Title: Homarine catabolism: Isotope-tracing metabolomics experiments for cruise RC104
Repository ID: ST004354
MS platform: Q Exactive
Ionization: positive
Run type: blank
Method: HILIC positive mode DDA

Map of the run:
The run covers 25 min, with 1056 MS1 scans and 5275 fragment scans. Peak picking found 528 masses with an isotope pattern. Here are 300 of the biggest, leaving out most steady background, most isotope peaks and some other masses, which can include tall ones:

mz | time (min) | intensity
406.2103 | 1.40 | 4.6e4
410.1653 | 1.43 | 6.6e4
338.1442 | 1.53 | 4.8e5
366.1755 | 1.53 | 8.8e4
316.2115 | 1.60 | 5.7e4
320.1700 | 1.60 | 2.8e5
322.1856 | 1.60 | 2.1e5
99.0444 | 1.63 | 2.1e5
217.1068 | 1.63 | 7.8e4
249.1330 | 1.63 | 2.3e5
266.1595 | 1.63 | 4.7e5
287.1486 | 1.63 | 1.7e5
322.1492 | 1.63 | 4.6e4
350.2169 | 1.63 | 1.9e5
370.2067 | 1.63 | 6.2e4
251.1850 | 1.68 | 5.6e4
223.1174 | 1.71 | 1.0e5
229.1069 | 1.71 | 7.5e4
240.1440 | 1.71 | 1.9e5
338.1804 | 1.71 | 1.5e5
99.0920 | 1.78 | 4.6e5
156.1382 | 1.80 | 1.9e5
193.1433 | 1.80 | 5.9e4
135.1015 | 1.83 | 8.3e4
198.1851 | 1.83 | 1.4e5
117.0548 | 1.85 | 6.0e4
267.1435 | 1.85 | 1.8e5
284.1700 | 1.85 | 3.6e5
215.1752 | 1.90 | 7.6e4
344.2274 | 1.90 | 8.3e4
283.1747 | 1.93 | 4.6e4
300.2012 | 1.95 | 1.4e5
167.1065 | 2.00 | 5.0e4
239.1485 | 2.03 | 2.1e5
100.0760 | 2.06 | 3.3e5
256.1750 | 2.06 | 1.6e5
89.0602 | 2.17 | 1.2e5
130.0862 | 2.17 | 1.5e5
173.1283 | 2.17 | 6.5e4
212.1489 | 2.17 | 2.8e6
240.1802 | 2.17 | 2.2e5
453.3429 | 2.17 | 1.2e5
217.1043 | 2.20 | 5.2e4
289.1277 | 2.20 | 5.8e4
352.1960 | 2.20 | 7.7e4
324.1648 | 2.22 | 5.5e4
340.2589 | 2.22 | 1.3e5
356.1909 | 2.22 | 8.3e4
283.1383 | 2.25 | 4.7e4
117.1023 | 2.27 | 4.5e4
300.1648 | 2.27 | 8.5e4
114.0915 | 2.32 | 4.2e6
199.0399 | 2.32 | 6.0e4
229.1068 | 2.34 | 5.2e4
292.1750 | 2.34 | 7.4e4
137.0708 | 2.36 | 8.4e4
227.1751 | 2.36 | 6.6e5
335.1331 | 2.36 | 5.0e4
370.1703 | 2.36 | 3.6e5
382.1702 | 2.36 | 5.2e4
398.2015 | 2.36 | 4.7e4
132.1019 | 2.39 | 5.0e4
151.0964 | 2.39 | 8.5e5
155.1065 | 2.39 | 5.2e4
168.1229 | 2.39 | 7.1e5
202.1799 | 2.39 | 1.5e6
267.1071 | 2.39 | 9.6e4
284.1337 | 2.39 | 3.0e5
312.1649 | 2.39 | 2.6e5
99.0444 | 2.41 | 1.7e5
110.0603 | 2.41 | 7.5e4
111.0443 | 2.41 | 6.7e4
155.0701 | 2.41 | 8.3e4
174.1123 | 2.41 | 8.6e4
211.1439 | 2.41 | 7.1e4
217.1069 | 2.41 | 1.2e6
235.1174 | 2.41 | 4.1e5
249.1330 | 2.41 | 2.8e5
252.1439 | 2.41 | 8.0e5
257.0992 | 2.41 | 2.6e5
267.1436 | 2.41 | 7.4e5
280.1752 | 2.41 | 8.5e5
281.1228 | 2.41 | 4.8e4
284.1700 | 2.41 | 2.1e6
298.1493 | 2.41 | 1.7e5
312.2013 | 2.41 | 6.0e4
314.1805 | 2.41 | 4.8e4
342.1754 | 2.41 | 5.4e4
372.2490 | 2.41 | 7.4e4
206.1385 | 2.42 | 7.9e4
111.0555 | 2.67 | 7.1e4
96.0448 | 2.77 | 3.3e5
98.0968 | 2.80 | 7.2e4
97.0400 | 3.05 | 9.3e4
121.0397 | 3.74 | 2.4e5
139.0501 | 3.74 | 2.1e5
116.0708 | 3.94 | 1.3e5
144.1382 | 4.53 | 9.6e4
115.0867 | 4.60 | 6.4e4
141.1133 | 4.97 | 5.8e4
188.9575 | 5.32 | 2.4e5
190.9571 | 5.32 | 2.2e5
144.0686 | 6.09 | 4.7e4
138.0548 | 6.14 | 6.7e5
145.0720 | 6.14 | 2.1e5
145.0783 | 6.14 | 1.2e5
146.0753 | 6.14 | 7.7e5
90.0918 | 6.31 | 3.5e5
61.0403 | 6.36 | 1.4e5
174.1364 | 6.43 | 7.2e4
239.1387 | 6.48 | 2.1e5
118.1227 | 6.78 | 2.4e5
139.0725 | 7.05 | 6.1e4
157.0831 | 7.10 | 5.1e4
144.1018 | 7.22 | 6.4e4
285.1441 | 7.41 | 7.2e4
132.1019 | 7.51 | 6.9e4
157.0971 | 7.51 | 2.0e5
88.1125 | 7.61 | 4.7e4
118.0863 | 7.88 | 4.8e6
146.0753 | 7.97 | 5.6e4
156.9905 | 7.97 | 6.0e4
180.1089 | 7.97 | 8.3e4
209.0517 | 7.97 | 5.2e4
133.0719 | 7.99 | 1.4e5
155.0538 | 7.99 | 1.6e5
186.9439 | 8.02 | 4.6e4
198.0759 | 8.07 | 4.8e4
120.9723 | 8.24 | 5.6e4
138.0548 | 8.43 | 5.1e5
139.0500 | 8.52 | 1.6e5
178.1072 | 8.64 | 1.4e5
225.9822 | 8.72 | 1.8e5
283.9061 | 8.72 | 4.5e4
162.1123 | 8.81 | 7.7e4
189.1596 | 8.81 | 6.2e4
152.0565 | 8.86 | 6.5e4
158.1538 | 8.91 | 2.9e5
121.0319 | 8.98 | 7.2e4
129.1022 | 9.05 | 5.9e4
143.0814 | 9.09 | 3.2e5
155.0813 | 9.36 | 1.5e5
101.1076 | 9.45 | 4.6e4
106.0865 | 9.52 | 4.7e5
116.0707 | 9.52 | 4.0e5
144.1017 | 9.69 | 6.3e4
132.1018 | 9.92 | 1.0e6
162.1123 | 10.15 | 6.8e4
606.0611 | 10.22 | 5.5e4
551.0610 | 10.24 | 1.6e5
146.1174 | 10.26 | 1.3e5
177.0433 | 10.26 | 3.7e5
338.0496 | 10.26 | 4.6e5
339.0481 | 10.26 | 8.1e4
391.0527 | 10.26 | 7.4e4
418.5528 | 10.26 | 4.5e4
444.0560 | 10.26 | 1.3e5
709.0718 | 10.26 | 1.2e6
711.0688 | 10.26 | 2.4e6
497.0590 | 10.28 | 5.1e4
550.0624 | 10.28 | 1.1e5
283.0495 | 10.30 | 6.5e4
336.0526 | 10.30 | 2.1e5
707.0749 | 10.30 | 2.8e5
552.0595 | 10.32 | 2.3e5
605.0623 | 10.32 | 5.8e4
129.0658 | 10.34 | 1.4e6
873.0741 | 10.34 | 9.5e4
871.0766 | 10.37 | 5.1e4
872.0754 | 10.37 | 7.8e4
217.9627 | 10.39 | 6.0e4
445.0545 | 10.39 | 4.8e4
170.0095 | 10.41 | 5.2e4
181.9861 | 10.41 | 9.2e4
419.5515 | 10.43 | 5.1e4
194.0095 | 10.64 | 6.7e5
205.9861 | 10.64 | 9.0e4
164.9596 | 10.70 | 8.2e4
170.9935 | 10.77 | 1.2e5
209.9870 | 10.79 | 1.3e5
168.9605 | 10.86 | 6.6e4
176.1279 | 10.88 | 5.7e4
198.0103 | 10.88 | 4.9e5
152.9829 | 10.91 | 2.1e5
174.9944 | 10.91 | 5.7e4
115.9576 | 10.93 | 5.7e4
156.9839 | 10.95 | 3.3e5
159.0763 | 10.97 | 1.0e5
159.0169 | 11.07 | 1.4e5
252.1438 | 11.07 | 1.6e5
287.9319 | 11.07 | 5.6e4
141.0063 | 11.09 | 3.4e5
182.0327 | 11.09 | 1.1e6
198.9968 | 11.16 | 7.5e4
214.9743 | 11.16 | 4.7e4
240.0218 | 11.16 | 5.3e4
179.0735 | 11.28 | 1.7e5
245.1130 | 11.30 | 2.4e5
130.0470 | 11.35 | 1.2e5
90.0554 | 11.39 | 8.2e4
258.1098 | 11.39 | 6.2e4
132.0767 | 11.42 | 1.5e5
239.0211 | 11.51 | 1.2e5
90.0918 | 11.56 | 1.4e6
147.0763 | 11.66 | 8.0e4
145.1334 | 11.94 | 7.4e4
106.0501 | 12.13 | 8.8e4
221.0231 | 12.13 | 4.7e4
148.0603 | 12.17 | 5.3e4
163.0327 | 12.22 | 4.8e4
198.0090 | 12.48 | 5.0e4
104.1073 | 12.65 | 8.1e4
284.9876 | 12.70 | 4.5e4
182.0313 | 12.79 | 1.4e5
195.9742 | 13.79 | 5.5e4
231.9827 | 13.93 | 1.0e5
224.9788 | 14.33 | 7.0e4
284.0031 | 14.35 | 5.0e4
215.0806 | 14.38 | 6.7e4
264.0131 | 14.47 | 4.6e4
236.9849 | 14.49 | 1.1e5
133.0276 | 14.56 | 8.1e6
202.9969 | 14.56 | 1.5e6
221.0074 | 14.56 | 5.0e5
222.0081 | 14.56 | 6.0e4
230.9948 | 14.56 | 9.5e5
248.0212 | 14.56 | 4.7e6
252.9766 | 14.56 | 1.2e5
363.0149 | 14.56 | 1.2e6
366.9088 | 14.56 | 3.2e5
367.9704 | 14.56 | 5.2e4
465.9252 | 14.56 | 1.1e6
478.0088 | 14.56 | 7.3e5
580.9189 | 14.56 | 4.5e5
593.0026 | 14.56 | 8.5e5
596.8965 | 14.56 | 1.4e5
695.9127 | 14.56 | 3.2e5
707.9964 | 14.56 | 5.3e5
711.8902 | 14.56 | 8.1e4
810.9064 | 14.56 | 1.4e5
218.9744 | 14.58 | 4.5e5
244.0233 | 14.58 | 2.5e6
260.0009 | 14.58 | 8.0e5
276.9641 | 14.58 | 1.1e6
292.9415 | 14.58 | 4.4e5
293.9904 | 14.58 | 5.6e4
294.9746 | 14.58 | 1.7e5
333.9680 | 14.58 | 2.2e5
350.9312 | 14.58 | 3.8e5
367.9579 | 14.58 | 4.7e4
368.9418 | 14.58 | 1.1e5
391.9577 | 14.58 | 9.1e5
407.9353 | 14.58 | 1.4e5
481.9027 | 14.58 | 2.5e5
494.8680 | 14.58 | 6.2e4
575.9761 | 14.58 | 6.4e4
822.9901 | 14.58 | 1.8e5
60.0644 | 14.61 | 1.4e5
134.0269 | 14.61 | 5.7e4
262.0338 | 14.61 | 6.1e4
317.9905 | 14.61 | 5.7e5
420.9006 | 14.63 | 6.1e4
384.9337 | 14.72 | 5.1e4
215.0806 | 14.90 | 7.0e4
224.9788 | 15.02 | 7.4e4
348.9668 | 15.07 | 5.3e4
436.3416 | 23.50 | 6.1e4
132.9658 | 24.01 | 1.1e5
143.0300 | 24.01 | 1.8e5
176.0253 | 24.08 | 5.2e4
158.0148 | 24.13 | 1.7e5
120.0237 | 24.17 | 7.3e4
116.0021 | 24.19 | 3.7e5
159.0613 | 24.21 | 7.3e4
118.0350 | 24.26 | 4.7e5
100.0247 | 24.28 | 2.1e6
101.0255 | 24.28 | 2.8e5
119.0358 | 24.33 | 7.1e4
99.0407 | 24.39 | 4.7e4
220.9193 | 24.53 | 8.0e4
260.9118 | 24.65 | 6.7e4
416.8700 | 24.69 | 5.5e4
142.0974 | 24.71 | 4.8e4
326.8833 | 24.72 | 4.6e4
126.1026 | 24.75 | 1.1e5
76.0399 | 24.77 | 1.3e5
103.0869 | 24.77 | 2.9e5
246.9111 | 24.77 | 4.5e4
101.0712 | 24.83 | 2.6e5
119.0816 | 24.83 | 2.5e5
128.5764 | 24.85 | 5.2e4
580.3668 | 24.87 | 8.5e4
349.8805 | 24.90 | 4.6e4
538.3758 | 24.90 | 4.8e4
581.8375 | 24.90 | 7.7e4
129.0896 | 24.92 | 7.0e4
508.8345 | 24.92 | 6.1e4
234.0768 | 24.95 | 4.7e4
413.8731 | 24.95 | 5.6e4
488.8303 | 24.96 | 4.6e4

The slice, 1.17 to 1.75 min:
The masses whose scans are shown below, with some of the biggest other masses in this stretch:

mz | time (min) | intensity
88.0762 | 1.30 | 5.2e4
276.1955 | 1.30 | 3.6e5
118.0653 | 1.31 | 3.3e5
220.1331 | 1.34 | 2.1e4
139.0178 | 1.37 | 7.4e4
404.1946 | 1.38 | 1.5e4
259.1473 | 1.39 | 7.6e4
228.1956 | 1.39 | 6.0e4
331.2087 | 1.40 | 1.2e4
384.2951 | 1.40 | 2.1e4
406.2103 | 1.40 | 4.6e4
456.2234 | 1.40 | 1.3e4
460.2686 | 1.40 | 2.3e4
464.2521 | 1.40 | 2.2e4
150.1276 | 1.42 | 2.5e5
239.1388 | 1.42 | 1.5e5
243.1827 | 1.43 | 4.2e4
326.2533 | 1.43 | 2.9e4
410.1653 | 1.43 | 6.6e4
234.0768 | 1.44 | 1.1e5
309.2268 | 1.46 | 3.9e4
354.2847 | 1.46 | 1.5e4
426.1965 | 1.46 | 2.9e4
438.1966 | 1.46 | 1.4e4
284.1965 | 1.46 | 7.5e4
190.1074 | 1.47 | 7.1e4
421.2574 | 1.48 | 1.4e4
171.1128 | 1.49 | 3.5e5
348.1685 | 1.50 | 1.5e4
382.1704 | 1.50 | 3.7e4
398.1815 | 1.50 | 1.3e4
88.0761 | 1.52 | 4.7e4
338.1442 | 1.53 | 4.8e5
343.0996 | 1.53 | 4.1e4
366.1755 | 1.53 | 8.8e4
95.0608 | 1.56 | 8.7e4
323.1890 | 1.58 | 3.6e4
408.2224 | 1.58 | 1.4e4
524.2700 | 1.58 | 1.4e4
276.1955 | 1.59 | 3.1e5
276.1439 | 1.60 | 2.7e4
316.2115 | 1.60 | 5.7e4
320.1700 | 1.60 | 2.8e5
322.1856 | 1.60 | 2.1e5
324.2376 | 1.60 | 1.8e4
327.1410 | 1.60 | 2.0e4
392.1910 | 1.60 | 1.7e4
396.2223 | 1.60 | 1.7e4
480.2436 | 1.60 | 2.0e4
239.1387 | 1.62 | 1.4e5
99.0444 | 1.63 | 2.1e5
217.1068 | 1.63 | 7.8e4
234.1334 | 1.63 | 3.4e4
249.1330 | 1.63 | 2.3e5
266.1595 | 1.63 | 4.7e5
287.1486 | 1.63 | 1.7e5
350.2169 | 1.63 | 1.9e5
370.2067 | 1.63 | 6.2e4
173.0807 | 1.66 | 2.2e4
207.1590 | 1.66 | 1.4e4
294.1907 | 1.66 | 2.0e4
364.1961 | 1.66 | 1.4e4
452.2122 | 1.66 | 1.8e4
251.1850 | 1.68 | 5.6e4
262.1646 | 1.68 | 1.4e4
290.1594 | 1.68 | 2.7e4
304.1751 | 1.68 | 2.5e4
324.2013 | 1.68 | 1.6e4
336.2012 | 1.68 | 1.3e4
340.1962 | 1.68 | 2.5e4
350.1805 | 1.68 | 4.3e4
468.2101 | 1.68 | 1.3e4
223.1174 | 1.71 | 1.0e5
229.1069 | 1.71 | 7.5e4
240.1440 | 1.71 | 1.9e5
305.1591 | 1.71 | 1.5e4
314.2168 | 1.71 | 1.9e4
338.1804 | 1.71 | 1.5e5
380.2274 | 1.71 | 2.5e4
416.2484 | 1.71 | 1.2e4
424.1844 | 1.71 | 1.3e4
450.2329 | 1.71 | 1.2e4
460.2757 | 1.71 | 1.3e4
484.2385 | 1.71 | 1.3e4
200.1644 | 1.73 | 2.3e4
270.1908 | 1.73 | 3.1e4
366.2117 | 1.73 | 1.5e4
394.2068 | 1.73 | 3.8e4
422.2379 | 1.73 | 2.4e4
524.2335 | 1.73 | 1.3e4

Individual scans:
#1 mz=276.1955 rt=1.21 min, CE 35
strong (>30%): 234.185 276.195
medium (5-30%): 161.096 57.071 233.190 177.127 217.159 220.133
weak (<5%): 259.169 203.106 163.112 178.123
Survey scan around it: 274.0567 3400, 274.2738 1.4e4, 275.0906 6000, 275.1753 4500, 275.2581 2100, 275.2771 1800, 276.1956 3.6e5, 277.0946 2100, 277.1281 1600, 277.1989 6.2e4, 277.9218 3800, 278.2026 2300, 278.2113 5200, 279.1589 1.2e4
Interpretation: Ion formula C17H26NO2+; adduct and structure open. Confidence 0.93.
Assigned peaks:
276.195 = C17H26NO2+ (precursor)
259.169 = C17H23O2+ loss of NH3
234.185 = C15H24NO+ loss of C2H2O
233.190 = C16H25O+ loss of HNCO
220.133 = C13H18NO2+ loss of C4H8
217.159 = C15H21O+ loss of C2H5NO
203.106 = C13H15O2+ loss of C4H11N
177.127 = C12H17O+ loss of C5H9NO
161.096 = C11H13O+
57.071 = C4H9+
Possible structures for C17H25NO2 [M+H]+ (probability):
CC(C)(C)c1cc(C2CC(=O)N2)cc(C(C)(C)C)c1O (in silico) (10%)
3-(3,5-ditert-butyl-2-hydroxyphenyl)prop-2-enamide, CC(C)(C)c1cc(C=CC(N)=O)c(O)c(C(C)(C)C)c1 (3%)
none of these (87%)

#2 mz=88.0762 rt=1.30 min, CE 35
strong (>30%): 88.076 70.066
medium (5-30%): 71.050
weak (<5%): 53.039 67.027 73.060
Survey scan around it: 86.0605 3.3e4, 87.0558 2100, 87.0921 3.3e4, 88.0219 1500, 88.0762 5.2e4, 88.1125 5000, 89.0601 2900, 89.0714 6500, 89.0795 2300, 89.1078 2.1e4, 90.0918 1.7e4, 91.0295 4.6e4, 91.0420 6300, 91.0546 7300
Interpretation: C4H10NO+; most likely C4H9NO as [M+H]+. No structure assigned. Confidence 0.85.
Assigned peaks:
88.076 = C4H10NO+ (precursor)
71.050 = C4H7O+ loss of NH3
70.066 = C4H8N+ loss of H2O
53.039 = C4H5+ loss of H2O + NH3
Possible structures for C4H9NO [M+H]+ (probability):
3-aminobut-3-en-2-ol, C=C(N)C(C)O (6%)
1-aminobut-3-en-1-ol, C=CCC(N)O (4%)
2-methylazetidin-2-ol, CC1(O)CCN1 (4%)
none of these (86%)

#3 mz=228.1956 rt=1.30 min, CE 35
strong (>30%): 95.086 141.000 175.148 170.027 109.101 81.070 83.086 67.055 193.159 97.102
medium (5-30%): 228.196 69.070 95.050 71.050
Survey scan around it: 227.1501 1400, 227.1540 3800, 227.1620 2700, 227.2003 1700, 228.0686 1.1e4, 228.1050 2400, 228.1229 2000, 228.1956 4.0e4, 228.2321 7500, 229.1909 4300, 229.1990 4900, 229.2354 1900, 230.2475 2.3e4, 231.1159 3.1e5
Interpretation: Ion formula C13H26NO2+; adduct and structure open. Confidence 1.00.
Assigned peaks:
228.196 = C13H26NO2+ (precursor)
193.159 = C13H21O+ loss of H2O + NH3
175.148 = C13H19+ loss of 2 H2O + NH3
109.101 = C8H13+
97.102 = C7H13+
95.086 = C7H11+
95.050 = C6H7O+
83.086 = C6H11+
81.070 = C6H9+
71.050 = C4H7O+
69.070 = C5H9+
67.055 = C5H7+

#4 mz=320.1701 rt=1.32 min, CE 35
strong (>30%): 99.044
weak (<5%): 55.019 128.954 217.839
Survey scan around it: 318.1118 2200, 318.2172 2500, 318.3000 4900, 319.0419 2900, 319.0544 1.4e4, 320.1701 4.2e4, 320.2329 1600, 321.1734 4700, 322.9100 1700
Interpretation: [M+NH4]+ of C14H22O7, probably Tetraethylene glycol diacrylate, C=CC(=O)OCCOCCOCCOCCOC(=O)C=C. Confidence 0.74.
Assigned peaks:
99.044 = C5H7O2+
55.019 = C3H3O+
Possible structures for C14H22O7 [M+NH4]+ (probability):
Tetraethylene glycol diacrylate, C=CC(=O)OCCOCCOCCOCCOC(=O)C=C (74%)
none of these (26%)

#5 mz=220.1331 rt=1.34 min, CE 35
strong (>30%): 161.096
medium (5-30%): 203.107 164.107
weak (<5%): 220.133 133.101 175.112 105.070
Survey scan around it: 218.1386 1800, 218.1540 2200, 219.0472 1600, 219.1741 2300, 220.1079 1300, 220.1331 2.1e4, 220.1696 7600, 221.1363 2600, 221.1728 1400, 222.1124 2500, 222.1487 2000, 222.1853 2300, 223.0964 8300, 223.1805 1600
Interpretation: Ion formula C13H18NO2+; adduct and structure open. Confidence 0.98.
Assigned peaks:
220.133 = C13H18NO2+ (precursor)
203.107 = C13H15O2+ loss of NH3
164.107 = C10H14NO+ loss of C3H4O
161.096 = C11H13O+ loss of C2H5NO

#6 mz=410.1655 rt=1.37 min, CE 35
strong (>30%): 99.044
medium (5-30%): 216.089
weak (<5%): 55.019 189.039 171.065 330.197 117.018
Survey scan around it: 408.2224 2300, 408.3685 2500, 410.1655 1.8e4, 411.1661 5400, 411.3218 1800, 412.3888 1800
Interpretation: C16H28NO11+; most likely C16H24O11 as [M+NH4]+. No structure assigned. Confidence 0.85. Class: Saccharolipids. A better scan would help confirm this.
Assigned peaks:
189.039 = C7H9O6+
99.044 = C5H7O2+
55.019 = C3H3O+

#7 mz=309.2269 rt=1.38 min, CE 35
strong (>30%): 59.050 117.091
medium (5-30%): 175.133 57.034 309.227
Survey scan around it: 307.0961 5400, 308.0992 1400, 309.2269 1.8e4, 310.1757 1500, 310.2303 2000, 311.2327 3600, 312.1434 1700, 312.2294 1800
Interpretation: Ion formula C15H33O6+; adduct and structure open. Confidence 1.00. Class: Organooxygen compounds.
Assigned peaks:
309.227 = C15H33O6+ (precursor)
175.133 = C9H19O3+
117.091 = C6H13O2+
59.050 = C3H7O+
57.034 = C3H5O+

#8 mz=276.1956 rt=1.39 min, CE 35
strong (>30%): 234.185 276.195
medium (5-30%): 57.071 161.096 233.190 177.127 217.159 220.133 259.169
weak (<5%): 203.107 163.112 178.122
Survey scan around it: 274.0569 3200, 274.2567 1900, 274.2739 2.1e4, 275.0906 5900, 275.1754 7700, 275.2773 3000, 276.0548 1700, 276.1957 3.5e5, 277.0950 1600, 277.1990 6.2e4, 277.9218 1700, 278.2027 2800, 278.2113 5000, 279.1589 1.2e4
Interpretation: Ion formula C17H26NO2+; adduct and structure open. Confidence 0.93.
Assigned peaks:
276.195 = C17H26NO2+ (precursor)
259.169 = C17H23O2+ loss of NH3
234.185 = C15H24NO+ loss of C2H2O
233.190 = C16H25O+ loss of HNCO
220.133 = C13H18NO2+ loss of C4H8
217.159 = C15H21O+ loss of C2H5NO
203.107 = C13H15O2+ loss of C4H11N
177.127 = C12H17O+ loss of C5H9NO
161.096 = C11H13O+
57.071 = C4H9+
Possible structures for C17H25NO2 [M+H]+ (probability):
CC(C)(C)c1cc(C2CC(=O)N2)cc(C(C)(C)C)c1O (in silico) (10%)
3-(3,5-ditert-butyl-2-hydroxyphenyl)prop-2-enamide, CC(C)(C)c1cc(C=CC(N)=O)c(O)c(C(C)(C)C)c1 (3%)
none of these (87%)

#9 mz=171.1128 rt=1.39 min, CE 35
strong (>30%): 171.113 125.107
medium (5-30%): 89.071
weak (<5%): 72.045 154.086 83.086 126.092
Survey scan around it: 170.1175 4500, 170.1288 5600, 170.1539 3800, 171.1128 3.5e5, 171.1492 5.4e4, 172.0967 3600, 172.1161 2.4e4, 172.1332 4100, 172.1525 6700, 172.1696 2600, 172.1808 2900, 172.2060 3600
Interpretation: C8H15N2O2+; most likely C8H14N2O2 as [M+H]+. No structure assigned. Confidence 0.85. Class: Carboxylic acids and derivatives.
Assigned peaks:
171.113 = C8H15N2O2+ (precursor)
125.107 = C7H13N2+ loss of CH2O2
89.071 = C3H9N2O+ loss of C5H6O
72.045 = C3H6NO+ loss of C5H9NO

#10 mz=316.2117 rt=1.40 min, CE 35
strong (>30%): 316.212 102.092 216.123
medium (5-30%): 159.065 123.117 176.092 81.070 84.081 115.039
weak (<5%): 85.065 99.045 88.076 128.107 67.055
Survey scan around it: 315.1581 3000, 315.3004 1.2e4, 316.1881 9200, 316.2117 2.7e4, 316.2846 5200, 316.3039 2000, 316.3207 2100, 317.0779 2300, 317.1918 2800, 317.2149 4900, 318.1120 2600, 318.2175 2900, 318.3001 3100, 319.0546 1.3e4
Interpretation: Tentatively COC(=O)CCC(=O)OCCN1C(C)(C)CC(O)CC1(C)C (C16H29NO5, [M+H]+). Confidence 0.60. Class: Fatty Acyls.
Assigned peaks:
316.212 = C16H30NO5+ (precursor)
216.123 = C10H18NO4+
176.092 = C7H14NO4+
159.065 = C7H11O4+
128.107 = C7H14NO+
123.117 = C9H15+
115.039 = C5H7O3+
102.092 = C5H12NO+
99.045 = C5H7O2+
88.076 = C4H10NO+
85.065 = C5H9O+
84.081 = C5H10N+
81.070 = C6H9+
67.055 = C5H7+
Possible structures for C16H29NO5 [M+H]+ (probability):
COC(=O)CCC(=O)OCCN1C(C)(C)CC(O)CC1(C)C (60%)
C=C(CC(=O)OC)OOCCN1C(C)(C)CC(O)CC1(C)C (7%)
COC(=O)CCC(=O)OCCN1C(C)(C)CCC(O)C1(C)C (5%)
none of these (28%)

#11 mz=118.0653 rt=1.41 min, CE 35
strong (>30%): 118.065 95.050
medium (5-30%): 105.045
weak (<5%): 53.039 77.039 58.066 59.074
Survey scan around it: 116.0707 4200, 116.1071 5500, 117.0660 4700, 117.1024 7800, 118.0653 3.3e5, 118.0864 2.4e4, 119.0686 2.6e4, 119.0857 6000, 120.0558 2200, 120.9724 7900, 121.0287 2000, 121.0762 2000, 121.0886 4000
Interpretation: Best ion formula, uncertain: C8H8N+.

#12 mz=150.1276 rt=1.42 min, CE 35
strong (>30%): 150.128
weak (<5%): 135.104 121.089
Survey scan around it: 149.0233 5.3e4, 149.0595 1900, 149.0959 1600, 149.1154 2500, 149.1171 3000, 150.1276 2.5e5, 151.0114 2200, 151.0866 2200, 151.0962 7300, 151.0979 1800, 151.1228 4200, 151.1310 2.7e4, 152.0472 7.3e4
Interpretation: Ion formula C10H16N+; adduct and structure open. Confidence 1.00.
Assigned peaks:
150.128 = C10H16N+ (precursor)
135.104 = C9H13N+•
121.089 = C8H11N+•

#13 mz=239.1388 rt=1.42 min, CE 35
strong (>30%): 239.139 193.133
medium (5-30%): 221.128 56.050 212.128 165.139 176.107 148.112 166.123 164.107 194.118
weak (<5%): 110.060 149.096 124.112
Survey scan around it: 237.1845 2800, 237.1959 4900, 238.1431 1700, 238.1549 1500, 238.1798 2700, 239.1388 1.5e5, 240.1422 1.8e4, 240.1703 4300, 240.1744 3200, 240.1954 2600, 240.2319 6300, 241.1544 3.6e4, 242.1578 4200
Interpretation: Ion formula C12H19N2O3+; adduct and structure open. Confidence 0.98. Class: Carboxylic acids and derivatives.
Assigned peaks:
239.139 = C12H19N2O3+ (precursor)
221.128 = C12H17N2O2+ loss of H2O
212.128 = C11H18NO3+ loss of HCN
194.118 = C11H16NO2+ loss of CH3NO
193.133 = C11H17N2O+ loss of CH2O2
176.107 = C11H14NO+ loss of CH5NO2
166.123 = C10H16NO+ loss of C2H3NO2
165.139 = C10H17N2+ loss of C2H2O3
164.107 = C10H14NO+ loss of C2H5NO2
148.112 = C10H14N+ loss of C2H5NO3
110.060 = C6H8NO+
56.050 = C3H6N+

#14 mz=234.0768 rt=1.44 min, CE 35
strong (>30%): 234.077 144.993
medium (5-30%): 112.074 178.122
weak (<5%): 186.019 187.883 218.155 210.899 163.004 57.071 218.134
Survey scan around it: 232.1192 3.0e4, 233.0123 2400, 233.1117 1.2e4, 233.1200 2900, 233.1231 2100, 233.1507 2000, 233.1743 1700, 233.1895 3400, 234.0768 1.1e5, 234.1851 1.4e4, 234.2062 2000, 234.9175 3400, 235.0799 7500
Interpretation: Tentatively C[N+](C)(CCO)CCCS(=O)(=O)[O-] (C7H17NO4S, [M+Na]+). Confidence 0.54. Class: Organic sulfonic acids and derivatives.
Assigned peaks:
234.077 = C7H17NNaO4S+ (precursor)
144.993 = C3H6NaO3S+ loss of C4H11NO
112.074 = C4H11NNaO+
Possible structures for C7H17NO4S [M+Na]+ (probability):
C[N+](C)(CCO)CCCS(=O)(=O)[O-] (54%)
none of these (46%)

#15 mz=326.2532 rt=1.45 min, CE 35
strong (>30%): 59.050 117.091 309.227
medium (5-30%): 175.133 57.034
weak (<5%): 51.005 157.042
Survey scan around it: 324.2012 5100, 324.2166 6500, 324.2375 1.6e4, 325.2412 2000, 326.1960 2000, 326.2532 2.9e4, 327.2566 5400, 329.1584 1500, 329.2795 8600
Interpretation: Appears at about the same time as scan 7, and together they fit one molecule, C15H32O6, as [M+H]+ there and [M+NH4]+ here. [M+NH4]+ of C15H32O6, probably PPG (5), CC(O)COC(C)COC(C)COC(C)COC(C)CO. Confidence 0.71. Class: Organooxygen compounds.
Assigned peaks:
175.133 = C9H19O3+
117.091 = C6H13O2+
59.050 = C3H7O+
57.034 = C3H5O+
Possible structures for C15H32O6 [M+NH4]+ (probability):
PPG (5), CC(O)COC(C)COC(C)COC(C)COC(C)CO (71%)
OCCCOCCCOCCCOCCCOCCCO (9%)
CC(O)COCC(C)OC(C)COCC(C)OC(C)CO (3%)
none of these (17%)

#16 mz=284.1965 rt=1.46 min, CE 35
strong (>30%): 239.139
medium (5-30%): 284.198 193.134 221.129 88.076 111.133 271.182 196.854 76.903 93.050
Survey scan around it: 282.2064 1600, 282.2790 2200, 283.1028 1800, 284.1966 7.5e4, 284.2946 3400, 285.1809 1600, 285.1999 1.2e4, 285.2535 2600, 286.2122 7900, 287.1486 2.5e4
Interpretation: Best ion formula, uncertain: C14H26N3O3+. Confidence 0.86.
Assigned peaks:
284.198 = C14H26N3O3+ (precursor)
239.139 = C12H19N2O3+ loss of C2H7N
221.129 = C12H17N2O2+
193.134 = C11H17N2O+ loss of C3H9NO2
88.076 = C4H10NO+

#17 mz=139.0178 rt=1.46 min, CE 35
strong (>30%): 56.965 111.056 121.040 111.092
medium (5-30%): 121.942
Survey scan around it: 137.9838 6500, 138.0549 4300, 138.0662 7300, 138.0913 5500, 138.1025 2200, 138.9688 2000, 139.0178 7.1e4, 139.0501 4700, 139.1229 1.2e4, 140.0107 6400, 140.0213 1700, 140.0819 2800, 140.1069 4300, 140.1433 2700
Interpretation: No confident formula. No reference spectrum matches.

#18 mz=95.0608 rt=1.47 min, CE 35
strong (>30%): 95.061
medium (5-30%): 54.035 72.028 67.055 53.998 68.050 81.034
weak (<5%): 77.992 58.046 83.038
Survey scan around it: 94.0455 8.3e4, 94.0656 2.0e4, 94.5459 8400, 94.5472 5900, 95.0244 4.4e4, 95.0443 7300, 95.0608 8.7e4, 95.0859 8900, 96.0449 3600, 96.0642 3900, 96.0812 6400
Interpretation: Precursor loses HCN to 68.050. Small ions: 68.050 C4H6N+, 67.055 C5H7+. No confident formula. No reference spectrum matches.

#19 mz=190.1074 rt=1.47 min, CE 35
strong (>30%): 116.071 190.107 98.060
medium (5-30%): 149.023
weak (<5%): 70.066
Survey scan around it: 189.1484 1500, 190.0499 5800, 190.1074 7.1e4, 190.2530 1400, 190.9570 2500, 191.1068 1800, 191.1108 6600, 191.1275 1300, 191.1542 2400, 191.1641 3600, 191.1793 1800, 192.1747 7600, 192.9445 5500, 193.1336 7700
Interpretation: Ion formula C8H16NO4+; adduct and structure open. Confidence 1.00. Class: Carboxylic acids and derivatives.
Assigned peaks:
190.107 = C8H16NO4+ (precursor)
116.071 = C5H10NO2+ loss of C3H6O2
98.060 = C5H8NO+ loss of C3H8O3

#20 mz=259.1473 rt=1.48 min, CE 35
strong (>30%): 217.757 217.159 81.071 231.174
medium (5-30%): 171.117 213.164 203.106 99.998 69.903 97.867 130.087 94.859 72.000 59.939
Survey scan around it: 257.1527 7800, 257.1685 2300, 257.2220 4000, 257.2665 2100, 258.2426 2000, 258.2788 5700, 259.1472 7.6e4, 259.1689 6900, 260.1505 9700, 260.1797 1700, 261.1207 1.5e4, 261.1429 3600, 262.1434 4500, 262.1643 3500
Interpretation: Small ions: 171.117 C13H15+, 130.087 C6H12NO2+, 81.071 C6H9+. No confident formula. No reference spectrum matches.

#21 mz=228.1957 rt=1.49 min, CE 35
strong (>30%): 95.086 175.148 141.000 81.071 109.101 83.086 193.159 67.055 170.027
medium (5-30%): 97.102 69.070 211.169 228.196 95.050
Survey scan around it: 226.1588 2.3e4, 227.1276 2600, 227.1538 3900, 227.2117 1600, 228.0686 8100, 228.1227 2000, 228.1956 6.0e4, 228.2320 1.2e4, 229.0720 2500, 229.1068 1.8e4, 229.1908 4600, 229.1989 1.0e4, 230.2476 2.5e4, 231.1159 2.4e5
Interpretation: Ion formula C13H26NO2+; adduct and structure open. Confidence 1.00.
Assigned peaks:
228.196 = C13H26NO2+ (precursor)
211.169 = C13H23O2+ loss of NH3
193.159 = C13H21O+ loss of H2O + NH3
175.148 = C13H19+ loss of 2 H2O + NH3
109.101 = C8H13+
97.102 = C7H13+
95.086 = C7H11+
95.050 = C6H7O+
83.086 = C6H11+
81.071 = C6H9+
69.070 = C5H9+
67.055 = C5H7+

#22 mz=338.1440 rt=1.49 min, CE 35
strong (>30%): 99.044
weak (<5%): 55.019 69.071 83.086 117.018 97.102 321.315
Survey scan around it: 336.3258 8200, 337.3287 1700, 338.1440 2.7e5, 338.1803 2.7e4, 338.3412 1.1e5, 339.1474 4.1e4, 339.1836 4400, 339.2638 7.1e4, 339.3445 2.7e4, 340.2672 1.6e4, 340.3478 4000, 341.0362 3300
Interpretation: Ion formula C13H24NO9+; adduct and structure open. Confidence 0.98.
Assigned peaks:
99.044 = C5H7O2+
55.019 = C3H3O+

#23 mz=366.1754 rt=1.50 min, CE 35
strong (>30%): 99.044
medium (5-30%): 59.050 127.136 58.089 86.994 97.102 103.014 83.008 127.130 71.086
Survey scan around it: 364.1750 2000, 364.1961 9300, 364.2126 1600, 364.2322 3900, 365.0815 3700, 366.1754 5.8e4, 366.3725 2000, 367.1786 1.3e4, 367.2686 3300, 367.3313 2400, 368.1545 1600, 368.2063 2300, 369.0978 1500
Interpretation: Small ions: 99.044 C5H7O2+, 97.102 C7H13+. Ranked ion formulas (unconfirmed): C15H28NO9+, score 0.31. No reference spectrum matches.

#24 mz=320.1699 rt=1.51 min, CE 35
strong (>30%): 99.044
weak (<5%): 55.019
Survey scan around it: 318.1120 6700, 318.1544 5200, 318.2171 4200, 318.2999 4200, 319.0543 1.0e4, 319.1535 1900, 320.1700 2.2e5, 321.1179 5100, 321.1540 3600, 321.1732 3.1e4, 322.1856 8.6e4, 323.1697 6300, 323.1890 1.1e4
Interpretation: [M+NH4]+ of C14H22O7, probably Tetraethylene glycol diacrylate, C=CC(=O)OCCOCCOCCOCCOC(=O)C=C. Confidence 0.74.
Assigned peaks:
99.044 = C5H7O2+
55.019 = C3H3O+
Possible structures for C14H22O7 [M+NH4]+ (probability):
Tetraethylene glycol diacrylate, C=CC(=O)OCCOCCOCCOCCOC(=O)C=C (74%)
none of these (26%)

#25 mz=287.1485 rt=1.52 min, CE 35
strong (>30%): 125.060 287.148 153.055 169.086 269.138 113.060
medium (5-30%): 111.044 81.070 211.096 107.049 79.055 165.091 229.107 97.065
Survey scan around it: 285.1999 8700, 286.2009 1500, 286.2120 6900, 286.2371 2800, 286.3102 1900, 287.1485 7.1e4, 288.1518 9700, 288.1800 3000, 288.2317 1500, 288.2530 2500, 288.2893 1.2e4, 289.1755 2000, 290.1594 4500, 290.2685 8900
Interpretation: Ion formula C14H23O6+; adduct and structure open. Confidence 0.98.
Assigned peaks:
287.148 = C14H23O6+ (precursor)
269.138 = C14H21O5+ loss of H2O
229.107 = C11H17O5+ loss of C3H6O
211.096 = C11H15O4+ loss of C3H8O2
169.086 = C9H13O3+
165.091 = C10H13O2+
153.055 = C8H9O3+
125.060 = C7H9O2+
113.060 = C6H9O2+
111.044 = C6H7O2+
107.049 = C7H7O+
97.065 = C6H9O+
81.070 = C6H9+
79.055 = C6H7+

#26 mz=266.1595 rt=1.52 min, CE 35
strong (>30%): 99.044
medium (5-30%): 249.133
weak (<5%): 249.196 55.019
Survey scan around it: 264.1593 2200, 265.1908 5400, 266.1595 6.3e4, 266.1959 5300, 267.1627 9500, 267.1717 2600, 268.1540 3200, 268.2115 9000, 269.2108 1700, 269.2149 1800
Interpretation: Ion formula C11H24NO6+; adduct and structure open. Confidence 0.99.
Assigned peaks:
249.133 = C11H21O6+ loss of NH3
99.044 = C5H7O2+

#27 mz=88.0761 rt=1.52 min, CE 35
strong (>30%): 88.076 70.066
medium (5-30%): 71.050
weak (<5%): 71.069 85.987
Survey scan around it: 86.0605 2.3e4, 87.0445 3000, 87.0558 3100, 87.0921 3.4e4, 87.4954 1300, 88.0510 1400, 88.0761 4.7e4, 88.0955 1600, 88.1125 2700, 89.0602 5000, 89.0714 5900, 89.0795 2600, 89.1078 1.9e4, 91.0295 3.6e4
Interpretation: Ion formula C4H10NO+; adduct and structure open. Confidence 0.91.
Assigned peaks:
88.076 = C4H10NO+ (precursor)
71.050 = C4H7O+ loss of NH3
70.066 = C4H8N+ loss of H2O
Possible structures for C4H9NO [M+H]+ (probability):
3-methylazetidin-2-ol, CC1CNC1O (7%)
3-aminobut-3-en-2-ol, C=C(N)C(C)O (7%)
2-(1-Aziridinyl)ethanol, OCCN1CC1 (6%)
2-aminobut-3-en-2-ol, C=CC(C)(N)O (4%)
none of these (76%)

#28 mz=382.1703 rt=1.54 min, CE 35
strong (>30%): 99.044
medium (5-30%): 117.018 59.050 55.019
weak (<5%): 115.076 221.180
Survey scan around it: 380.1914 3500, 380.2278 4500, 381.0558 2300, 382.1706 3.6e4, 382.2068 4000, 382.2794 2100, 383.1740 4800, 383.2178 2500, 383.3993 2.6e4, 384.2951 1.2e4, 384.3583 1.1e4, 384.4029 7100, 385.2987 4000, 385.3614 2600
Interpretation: Best ion formula, uncertain: C15H28NO10+. Confidence 0.52.
Assigned peaks:
117.018 = C4H5O4+
99.044 = C5H7O2+
59.050 = C3H7O+
55.019 = C3H3O+

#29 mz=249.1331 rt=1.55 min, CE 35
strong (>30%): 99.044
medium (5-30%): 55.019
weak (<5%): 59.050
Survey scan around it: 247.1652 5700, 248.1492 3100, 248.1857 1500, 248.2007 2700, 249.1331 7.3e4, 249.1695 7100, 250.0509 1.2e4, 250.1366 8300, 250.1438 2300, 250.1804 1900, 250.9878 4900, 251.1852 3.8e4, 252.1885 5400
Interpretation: C11H21O6+; most likely C11H20O6 as [M+H]+. No structure assigned. Confidence 0.99.
Assigned peaks:
99.044 = C5H7O2+
55.019 = C3H3O+
Possible structures for C11H20O6 [M+H]+ (probability):
2-[2-[2-(2-hydroxyethoxy)ethoxy]ethoxy]ethyl prop-2-enoate, C=CC(=O)OCCOCCOCCOCCO (49%)
C=CC(=O)OCCOC(C)C(CO)(CO)CO (7%)
none of these (44%)

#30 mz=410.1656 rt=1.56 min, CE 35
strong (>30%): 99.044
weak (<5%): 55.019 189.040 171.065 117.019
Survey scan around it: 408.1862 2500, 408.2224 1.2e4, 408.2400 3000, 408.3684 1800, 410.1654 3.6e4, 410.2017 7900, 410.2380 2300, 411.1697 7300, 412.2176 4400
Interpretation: C16H28NO11+; most likely C16H24O11 as [M+NH4]+. No structure assigned. Confidence 0.85. Class: Saccharolipids. A better scan would help confirm this.
Assigned peaks:
99.044 = C5H7O2+
55.019 = C3H3O+

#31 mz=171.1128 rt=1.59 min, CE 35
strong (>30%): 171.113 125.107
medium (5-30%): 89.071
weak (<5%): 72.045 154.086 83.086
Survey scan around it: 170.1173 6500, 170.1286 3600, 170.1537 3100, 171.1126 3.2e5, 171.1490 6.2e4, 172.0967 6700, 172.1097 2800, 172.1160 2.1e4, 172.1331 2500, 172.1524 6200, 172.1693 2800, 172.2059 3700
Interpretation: C8H15N2O2+; most likely C8H14N2O2 as [M+H]+. No structure assigned. Confidence 0.85. Class: Carboxylic acids and derivatives.
Assigned peaks:
171.113 = C8H15N2O2+ (precursor)
125.107 = C7H13N2+ loss of CH2O2
89.071 = C3H9N2O+ loss of C5H6O
72.045 = C3H6NO+ loss of C5H9NO

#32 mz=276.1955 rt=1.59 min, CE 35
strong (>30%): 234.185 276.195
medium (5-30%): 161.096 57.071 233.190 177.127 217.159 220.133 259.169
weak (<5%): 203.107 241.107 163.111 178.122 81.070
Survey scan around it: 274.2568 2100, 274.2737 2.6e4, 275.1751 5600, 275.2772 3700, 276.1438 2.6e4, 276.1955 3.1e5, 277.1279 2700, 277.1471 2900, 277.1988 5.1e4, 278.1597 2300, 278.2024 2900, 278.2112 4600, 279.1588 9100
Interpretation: Ion formula C17H26NO2+; adduct and structure open. Confidence 0.93.
Assigned peaks:
276.195 = C17H26NO2+ (precursor)
259.169 = C17H23O2+ loss of NH3
234.185 = C15H24NO+ loss of C2H2O
233.190 = C16H25O+ loss of HNCO
220.133 = C13H18NO2+ loss of C4H8
217.159 = C15H21O+ loss of C2H5NO
203.107 = C13H15O2+ loss of C4H11N
177.127 = C12H17O+ loss of C5H9NO
161.096 = C11H13O+
57.071 = C4H9+
Possible structures for C17H25NO2 [M+H]+ (probability):
CC(C)(C)c1cc(C2CC(=O)N2)cc(C(C)(C)C)c1O (in silico) (10%)
3-(3,5-ditert-butyl-2-hydroxyphenyl)prop-2-enamide, CC(C)(C)c1cc(C=CC(N)=O)c(O)c(C(C)(C)C)c1 (3%)
none of these (87%)

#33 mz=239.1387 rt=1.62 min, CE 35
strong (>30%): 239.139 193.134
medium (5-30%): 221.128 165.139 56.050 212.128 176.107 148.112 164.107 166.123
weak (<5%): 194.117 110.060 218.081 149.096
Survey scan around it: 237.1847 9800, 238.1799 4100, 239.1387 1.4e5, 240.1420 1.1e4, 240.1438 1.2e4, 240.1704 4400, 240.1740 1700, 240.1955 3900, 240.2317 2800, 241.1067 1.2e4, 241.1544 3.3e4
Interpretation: Ion formula C12H19N2O3+; adduct and structure open. Confidence 0.98. Class: Carboxylic acids and derivatives.
Assigned peaks:
239.139 = C12H19N2O3+ (precursor)
221.128 = C12H17N2O2+ loss of H2O
212.128 = C11H18NO3+ loss of HCN
194.117 = C11H16NO2+ loss of CH3NO
193.134 = C11H17N2O+ loss of CH2O2
176.107 = C11H14NO+ loss of CH5NO2
166.123 = C10H16NO+ loss of C2H3NO2
165.139 = C10H17N2+ loss of C2H2O3
164.107 = C10H14NO+ loss of C2H5NO2
148.112 = C10H14N+ loss of C2H5NO3
110.060 = C6H8NO+
56.050 = C3H6N+

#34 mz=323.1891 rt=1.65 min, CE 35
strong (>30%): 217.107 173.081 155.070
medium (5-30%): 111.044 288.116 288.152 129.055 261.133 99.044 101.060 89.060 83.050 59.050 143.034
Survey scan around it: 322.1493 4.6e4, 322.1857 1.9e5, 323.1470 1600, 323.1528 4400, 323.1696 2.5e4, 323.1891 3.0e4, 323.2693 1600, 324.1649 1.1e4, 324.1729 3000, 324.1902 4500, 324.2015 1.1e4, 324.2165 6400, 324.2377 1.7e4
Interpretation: Small ions: 111.044 C6H7O2+, 101.060 C5H9O2+, 99.044 C5H7O2+, 89.060 C4H9O2+, 83.050 C5H7O+. Ranked ion formulas (unconfirmed): C15H31O5S+, score 0.25. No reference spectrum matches. The spectrum may be mixed.

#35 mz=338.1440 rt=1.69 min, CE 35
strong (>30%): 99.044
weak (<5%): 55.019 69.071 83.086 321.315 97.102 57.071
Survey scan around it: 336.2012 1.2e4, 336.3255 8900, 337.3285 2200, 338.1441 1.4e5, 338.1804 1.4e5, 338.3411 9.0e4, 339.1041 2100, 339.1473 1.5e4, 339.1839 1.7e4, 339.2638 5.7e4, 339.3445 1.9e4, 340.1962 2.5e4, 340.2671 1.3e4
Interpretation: C13H24NO9+; most likely C13H20O9 as [M+NH4]+. No structure assigned. Confidence 0.98.
Assigned peaks:
99.044 = C5H7O2+

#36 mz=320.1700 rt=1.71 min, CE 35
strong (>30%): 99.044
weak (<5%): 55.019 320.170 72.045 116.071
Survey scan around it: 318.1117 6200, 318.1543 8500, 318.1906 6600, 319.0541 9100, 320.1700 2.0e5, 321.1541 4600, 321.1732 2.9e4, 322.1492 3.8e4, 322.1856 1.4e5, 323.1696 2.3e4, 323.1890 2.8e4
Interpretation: Ion formula C14H26NO7+; adduct and structure open. Confidence 0.99.
Assigned peaks:
320.170 = C14H26NO7+ (precursor)
99.044 = C5H7O2+
55.019 = C3H3O+

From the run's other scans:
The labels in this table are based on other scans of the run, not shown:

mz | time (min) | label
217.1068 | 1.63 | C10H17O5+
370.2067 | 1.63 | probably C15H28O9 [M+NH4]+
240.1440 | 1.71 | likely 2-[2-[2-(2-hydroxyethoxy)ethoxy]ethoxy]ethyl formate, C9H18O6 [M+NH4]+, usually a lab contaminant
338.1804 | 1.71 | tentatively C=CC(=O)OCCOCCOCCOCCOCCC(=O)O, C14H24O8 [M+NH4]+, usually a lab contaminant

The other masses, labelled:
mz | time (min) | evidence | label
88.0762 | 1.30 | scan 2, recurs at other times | probably C4H9NO [M+H]+ (perhaps background, or a peak's tail)
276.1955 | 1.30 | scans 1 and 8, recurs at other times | C17H26NO2+ (perhaps background, or a peak's tail)
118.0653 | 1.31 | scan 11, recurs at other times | tentatively C8H8N+ (perhaps background, or a peak's tail)
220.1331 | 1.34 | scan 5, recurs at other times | C13H18NO2+ (perhaps background, or a peak's tail)
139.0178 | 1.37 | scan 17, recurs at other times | unlabelled (perhaps background, or a peak's tail)
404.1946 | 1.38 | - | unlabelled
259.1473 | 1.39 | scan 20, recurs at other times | unlabelled (perhaps background, or a peak's tail)
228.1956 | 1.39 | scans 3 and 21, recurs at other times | C13H26NO2+ (perhaps background, or a peak's tail)
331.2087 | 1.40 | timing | probably [M+Na]+ of the molecule that gives 326.2533 (likely PPG (5)), usually a lab contaminant
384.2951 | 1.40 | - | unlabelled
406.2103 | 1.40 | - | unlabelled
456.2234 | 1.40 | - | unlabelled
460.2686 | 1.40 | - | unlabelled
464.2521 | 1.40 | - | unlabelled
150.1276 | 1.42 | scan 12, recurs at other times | C10H16N+ (perhaps background, or a peak's tail)
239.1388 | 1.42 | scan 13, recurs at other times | C12H19N2O3+ (perhaps background, or a peak's tail)
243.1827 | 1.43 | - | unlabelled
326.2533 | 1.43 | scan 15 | likely PPG (5), C15H32O6 [M+NH4]+, usually a lab contaminant
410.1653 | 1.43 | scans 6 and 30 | probably C16H24O11 [M+NH4]+
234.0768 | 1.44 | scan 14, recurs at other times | tentatively C[N+](C)(CCO)CCCS(=O)(=O)[O-], C7H17NO4S [M+Na]+, usually a lab contaminant (perhaps background, or a peak's tail)
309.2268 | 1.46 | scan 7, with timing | probably [M+H]+ of the molecule that gives 326.2533 (likely PPG (5)), usually a lab contaminant
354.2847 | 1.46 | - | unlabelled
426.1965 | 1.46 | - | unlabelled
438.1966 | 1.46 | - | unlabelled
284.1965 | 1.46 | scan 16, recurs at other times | tentatively C14H26N3O3+ (perhaps background, or a peak's tail)
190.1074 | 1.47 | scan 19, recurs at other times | C8H16NO4+ (perhaps background, or a peak's tail)
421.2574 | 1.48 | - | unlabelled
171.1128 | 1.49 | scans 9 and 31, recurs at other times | probably C8H14N2O2 [M+H]+ (perhaps background, or a peak's tail)
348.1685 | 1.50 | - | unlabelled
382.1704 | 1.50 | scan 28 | tentatively C15H28NO10+
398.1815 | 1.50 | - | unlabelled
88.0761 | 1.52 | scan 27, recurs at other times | C4H10NO+ (perhaps background, or a peak's tail)
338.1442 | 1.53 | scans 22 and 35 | probably C13H20O9 [M+NH4]+
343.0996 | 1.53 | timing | probably [M+Na]+ of the molecule that gives 338.1442 (C13H20O9)
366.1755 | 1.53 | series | probably a PEG-type polymer or detergent, in a series with steps of C2H4O
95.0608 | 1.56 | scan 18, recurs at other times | unlabelled (perhaps background, or a peak's tail)
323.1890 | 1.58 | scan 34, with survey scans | probably an isotope peak of 322.1856
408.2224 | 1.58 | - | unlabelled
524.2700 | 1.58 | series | probably a PEG-type polymer or detergent, in a series with steps of C2H4O
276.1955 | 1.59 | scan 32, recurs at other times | C17H26NO2+ (perhaps background, or a peak's tail)
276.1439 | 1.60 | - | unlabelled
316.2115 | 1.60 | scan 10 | tentatively COC(=O)CCC(=O)OCCN1C(C)(C)CC(O)CC1(C)C, C16H29NO5 [M+H]+, usually a lab contaminant
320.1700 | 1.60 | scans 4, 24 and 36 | likely Tetraethylene glycol diacrylate, C14H22O7 [M+NH4]+, usually a lab contaminant
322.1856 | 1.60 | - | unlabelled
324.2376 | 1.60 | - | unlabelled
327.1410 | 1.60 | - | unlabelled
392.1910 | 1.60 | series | probably a PEG-type polymer or detergent, in a series with steps of C2H4O
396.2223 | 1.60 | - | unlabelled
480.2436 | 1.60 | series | probably a PEG-type polymer or detergent, in a series with steps of C2H4O
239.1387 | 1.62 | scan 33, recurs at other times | C12H19N2O3+ (perhaps background, or a peak's tail)
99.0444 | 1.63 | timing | probably an in-source fragment of the molecule that gives 320.1700 (likely Tetraethylene glycol diacrylate), usually a lab contaminant
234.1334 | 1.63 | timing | probably [M+NH4]+ of the molecule that gives 217.1068 (C10H16O5)
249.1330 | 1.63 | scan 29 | probably C11H20O6 [M+H]+
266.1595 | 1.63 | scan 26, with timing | probably [M+NH4]+ of the molecule that gives 249.1330 (C11H20O6)
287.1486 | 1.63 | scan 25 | C14H23O6+, in a PEG-type series, so probably a contaminant
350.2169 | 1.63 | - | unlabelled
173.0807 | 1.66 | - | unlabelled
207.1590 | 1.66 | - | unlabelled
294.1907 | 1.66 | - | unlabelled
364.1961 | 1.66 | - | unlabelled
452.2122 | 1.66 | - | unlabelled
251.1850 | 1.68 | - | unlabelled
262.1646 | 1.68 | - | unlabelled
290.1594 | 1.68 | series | probably a PEG-type polymer or detergent, in a series with steps of C2H4O
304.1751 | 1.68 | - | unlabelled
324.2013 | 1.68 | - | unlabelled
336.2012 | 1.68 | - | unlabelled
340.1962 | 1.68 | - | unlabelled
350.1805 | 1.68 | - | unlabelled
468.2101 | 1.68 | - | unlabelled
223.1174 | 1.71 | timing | probably [M+H]+ of the molecule that gives 240.1440 (C9H18O6), usually a lab contaminant
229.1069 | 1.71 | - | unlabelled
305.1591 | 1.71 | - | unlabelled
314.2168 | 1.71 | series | probably a PEG-type polymer or detergent, in a series with steps of C2H4O
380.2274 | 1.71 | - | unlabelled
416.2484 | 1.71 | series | probably a PEG-type polymer or detergent, in a series with steps of C2H4O
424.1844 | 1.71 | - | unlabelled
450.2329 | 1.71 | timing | probably [2M+NH4]+ of the molecule that gives 217.1068 (C10H16O5)
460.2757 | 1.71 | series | probably a PEG-type polymer or detergent, in a series with steps of C2H4O
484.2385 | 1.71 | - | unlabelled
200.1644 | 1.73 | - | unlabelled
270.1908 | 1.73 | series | probably a PEG-type polymer or detergent, in a series with steps of C2H4O
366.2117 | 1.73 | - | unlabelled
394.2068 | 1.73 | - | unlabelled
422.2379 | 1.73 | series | probably a PEG-type polymer or detergent, in a series with steps of C2H4O
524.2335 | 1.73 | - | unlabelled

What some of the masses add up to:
- At 1.43 min, 3 masses probably come from one molecule, likely PPG (5) (C15H32O6), usually a lab contaminant: 326.2533 [M+NH4]+, 309.2268 [M+H]+ and 331.2087 [M+Na]+.
- At 1.53 min, 2 masses probably come from one molecule, C13H20O9: 338.1442 [M+NH4]+ and 343.0996 [M+Na]+.
- At 1.60 min, 2 masses probably come from one molecule, likely Tetraethylene glycol diacrylate (C14H22O7), usually a lab contaminant: 320.1700 [M+NH4]+ and 99.0444 fragment.
- At 1.63 min, 2 masses probably come from one molecule, C11H20O6: 249.1330 [M+H]+ and 266.1595 [M+NH4]+.
- At 1.63 min, 3 masses probably come from one molecule, C10H16O5: 217.1068 [M+H]+, 234.1334 [M+NH4]+ and 450.2329 [2M+NH4]+.
- At 1.71 min, 2 masses probably come from one molecule, likely 2-[2-[2-(2-hydroxyethoxy)ethoxy]ethoxy]ethyl formate (C9H18O6), usually a lab contaminant: 240.1440 [M+NH4]+ and 223.1174 [M+H]+.